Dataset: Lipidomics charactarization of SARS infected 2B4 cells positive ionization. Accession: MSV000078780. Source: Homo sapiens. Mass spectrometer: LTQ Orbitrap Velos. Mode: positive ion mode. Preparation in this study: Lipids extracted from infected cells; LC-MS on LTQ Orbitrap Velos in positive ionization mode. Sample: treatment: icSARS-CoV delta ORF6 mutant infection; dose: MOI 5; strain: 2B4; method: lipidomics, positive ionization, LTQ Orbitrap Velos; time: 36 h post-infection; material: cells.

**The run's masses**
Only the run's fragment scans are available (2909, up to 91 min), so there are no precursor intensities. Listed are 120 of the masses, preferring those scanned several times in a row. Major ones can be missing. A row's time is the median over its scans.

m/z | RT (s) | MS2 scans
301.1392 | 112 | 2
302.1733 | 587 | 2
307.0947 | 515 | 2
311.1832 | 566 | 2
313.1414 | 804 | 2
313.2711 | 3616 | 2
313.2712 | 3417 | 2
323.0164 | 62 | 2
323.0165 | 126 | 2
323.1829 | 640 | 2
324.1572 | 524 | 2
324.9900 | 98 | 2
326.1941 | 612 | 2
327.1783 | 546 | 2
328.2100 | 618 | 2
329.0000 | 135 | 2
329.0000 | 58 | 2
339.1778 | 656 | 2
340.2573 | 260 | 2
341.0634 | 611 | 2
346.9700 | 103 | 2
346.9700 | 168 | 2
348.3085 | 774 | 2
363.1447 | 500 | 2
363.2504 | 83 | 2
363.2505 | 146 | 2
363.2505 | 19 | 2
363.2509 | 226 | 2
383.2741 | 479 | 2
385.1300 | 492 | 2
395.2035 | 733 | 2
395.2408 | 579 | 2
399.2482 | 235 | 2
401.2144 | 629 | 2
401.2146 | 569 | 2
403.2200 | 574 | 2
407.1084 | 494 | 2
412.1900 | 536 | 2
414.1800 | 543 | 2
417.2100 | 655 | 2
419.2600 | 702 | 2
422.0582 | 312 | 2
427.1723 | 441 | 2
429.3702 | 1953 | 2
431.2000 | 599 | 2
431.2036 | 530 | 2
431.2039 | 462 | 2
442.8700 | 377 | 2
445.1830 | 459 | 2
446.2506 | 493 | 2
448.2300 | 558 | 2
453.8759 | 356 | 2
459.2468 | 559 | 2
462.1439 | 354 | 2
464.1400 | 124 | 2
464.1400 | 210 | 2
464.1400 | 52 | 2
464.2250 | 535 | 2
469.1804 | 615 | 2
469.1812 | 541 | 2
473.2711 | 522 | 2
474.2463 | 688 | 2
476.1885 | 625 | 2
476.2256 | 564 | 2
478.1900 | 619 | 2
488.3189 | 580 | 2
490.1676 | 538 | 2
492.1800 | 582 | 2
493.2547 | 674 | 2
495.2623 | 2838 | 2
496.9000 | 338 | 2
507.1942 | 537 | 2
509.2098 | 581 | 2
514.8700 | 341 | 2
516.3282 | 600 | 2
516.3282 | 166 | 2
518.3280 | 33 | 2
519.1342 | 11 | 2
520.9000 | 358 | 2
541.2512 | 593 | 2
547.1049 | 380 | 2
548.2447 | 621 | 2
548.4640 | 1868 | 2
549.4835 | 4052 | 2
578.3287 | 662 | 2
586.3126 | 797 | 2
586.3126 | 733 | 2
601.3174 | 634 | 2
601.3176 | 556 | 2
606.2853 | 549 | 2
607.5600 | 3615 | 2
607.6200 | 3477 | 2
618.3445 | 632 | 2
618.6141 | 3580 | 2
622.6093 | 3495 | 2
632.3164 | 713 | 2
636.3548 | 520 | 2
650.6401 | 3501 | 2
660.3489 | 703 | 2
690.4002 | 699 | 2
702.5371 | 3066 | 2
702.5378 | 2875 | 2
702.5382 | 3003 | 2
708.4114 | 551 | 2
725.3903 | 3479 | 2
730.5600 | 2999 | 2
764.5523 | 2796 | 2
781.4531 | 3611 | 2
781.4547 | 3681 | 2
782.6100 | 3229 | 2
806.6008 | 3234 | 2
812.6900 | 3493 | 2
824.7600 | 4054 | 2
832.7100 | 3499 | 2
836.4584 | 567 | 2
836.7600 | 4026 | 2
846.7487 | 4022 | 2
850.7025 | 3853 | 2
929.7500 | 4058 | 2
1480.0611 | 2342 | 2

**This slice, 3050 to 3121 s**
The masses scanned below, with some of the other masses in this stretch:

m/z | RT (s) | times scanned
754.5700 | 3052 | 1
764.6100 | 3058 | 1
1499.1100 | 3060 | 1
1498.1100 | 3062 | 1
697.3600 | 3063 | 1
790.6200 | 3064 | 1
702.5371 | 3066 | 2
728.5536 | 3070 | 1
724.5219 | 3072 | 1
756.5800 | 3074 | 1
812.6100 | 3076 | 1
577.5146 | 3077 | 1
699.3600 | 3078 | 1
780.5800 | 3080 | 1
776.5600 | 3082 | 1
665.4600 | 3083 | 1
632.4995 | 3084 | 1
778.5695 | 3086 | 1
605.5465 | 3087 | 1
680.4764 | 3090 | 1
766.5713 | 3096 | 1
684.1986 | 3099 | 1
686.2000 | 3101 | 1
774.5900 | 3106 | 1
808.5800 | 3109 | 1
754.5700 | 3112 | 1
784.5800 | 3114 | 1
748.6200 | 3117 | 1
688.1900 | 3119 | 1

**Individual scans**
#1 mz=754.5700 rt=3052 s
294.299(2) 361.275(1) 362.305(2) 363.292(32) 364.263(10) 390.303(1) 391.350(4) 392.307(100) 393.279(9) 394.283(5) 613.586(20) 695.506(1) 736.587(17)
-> Ion formula probably C43H81NO7P+. This scan alone may not settle the call.

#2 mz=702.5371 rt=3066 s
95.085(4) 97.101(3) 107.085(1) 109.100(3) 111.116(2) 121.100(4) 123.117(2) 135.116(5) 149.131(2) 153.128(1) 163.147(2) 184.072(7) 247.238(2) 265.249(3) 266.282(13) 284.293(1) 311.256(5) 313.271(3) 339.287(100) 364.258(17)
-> Ion formula probably C39H77NO7P+. This scan alone may not settle the call.
Peaks: 121.100 = C9H13+ | 135.116 = C10H15+ | 184.072 = C5H15NO4P+ | 266.282 = C18H36N+ | 311.256 = C19H35O3+ | 339.287 = C21H39O3+

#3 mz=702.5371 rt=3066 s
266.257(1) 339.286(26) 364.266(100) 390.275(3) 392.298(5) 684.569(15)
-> Ion formula probably C39H77NO7P+.

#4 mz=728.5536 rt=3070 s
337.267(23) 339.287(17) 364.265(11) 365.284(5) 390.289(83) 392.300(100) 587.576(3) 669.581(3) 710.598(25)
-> Ion formula probably C41H79NO7P+. This scan alone may not settle the call.

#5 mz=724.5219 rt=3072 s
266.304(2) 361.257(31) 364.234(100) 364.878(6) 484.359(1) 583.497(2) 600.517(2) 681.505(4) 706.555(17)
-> Ion formula probably C41H75NO7P+. This scan alone may not settle the call.

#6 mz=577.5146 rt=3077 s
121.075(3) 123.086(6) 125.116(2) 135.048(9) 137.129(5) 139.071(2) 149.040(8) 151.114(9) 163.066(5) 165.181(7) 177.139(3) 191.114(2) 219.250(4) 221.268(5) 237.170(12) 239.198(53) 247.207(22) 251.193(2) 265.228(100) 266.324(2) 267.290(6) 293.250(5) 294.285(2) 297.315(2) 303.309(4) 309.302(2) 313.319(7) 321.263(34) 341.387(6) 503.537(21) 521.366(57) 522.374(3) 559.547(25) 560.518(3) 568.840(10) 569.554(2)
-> Ion formula probably C37H69O4+. This scan alone may not settle the call.

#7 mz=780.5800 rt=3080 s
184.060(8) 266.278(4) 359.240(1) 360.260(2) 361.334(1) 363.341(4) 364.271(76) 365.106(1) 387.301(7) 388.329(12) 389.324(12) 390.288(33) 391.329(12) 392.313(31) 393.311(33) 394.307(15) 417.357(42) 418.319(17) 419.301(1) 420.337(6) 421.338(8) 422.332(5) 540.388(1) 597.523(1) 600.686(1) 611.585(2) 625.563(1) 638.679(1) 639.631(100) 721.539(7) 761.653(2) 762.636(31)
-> Ion formula probably C45H83NO7P+. This scan alone may not settle the call.
Peaks: 184.060 = C8H10NO4+ | 391.329 = C22H48O3P+ | 392.313 = C24H42NO3+ | 422.332 = C22H49NO4P+

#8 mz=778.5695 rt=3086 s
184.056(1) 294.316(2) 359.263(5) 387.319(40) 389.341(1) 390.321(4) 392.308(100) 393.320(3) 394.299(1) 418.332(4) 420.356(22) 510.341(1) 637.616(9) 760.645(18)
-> Ion formula C45H81NO7P+; adduct and structure open. Class: Glycerophospholipids. This scan alone may not settle the call.

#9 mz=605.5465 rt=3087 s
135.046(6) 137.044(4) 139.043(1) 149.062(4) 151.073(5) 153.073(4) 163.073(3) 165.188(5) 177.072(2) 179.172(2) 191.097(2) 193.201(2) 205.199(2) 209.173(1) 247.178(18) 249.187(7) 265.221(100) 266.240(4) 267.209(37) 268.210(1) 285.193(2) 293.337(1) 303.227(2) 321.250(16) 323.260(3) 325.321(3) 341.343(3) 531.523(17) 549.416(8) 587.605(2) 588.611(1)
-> Ion formula C39H73O4+; adduct and structure open. This scan alone may not settle the call.

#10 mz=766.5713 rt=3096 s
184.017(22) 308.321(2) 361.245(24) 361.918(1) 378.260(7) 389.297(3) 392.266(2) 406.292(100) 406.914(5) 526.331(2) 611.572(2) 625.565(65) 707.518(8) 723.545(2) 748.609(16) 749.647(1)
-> Ion formula probably C44H81NO7P+. This scan alone may not settle the call.
Peaks: 361.245 = C19H38O4P+ | 378.260 = C22H36NO4+ | 406.292 = C24H40NO4+ | 625.565 = C39H78O3P+

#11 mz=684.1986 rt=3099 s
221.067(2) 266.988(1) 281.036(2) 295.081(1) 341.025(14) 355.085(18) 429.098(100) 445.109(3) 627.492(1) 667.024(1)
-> Likely siloxane background ion. This scan alone may not settle the call.

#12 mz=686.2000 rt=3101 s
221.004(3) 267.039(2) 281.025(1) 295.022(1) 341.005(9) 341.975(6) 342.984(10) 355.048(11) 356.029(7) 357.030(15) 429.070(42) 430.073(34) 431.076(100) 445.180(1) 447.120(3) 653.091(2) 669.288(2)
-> Likely siloxane background ion. This scan alone may not settle the call.

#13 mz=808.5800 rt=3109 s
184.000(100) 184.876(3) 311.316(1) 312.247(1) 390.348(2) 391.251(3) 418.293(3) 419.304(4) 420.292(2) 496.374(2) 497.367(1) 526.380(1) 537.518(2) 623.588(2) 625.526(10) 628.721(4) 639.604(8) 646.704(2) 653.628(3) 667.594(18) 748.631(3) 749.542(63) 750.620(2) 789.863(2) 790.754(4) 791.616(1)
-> Tentatively the lipid PC 38:5 (C46H82NO8P, [M+H]+). This scan alone may not settle the call.
Peaks: 639.604 = C44H79O2+ | 749.542 = C44H78O7P+ (loss of C2H5NO)

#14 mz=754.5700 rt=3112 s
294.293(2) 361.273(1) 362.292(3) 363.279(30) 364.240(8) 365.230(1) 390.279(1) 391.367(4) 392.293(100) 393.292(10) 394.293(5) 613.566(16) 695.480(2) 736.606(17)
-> Ion formula probably C43H81NO7P+.
Peaks: 394.293 = C23H40NO4+

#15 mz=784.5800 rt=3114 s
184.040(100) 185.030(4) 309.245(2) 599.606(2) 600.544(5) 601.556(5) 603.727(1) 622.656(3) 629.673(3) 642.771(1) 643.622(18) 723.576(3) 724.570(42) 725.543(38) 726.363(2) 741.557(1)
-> Ion formula probably C44H83NO8P+.
Peaks: 601.556 = C40H73O3+ | 725.543 = C42H78O7P+ (loss of C2H5NO)

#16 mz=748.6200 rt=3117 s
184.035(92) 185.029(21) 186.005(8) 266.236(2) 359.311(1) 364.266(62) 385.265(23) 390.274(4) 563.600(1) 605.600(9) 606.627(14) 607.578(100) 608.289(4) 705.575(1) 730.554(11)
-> Ion formula probably C42H87NO7P+. Class: Glycerophospholipids. This scan alone may not settle the call.
Peaks: 184.035 = C4H11NO5P+

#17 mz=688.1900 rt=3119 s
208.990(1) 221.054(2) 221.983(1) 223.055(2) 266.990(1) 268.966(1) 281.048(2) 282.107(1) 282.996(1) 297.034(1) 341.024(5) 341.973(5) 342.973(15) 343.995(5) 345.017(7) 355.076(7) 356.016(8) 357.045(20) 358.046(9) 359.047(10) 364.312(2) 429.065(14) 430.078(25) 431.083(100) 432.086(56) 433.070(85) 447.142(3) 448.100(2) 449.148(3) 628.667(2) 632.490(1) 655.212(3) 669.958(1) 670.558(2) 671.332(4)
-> Tentative formulas, best first: C32H34NO16+ 0.08.

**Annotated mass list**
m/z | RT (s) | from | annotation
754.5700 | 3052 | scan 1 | tentatively C43H81NO7P+
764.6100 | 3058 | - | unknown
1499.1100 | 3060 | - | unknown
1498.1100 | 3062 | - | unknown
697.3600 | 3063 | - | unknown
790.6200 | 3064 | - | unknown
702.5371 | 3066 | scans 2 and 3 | tentatively C39H77NO7P+
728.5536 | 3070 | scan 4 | tentatively C41H79NO7P+
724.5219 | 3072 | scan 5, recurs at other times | tentatively C41H75NO7P+ (perhaps background, or a peak's tail)
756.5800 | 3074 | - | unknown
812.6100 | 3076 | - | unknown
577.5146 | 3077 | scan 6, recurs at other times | tentatively C37H69O4+ (perhaps background, or a peak's tail)
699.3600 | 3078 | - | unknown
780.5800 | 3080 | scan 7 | tentatively C45H83NO7P+
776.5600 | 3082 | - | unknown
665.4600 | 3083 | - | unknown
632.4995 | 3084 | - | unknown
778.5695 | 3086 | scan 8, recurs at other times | probably C45H81NO7P+ (perhaps background, or a peak's tail)
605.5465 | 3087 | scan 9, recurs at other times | probably C39H73O4+ (perhaps background, or a peak's tail)
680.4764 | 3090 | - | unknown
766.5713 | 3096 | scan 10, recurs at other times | tentatively C44H81NO7P+ (perhaps background, or a peak's tail)
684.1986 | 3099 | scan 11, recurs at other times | probably a siloxane background ion (perhaps background, or a peak's tail)
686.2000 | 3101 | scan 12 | probably a siloxane background ion
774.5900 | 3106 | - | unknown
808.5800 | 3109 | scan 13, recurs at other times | tentatively PC 38:5, C46H82NO8P [M+H]+ (perhaps background, or a peak's tail)
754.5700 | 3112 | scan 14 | tentatively C43H81NO7P+
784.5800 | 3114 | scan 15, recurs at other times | tentatively C44H83NO8P+ (perhaps background, or a peak's tail)
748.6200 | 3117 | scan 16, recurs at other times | tentatively C42H87NO7P+ (perhaps background, or a peak's tail)
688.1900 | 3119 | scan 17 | unknown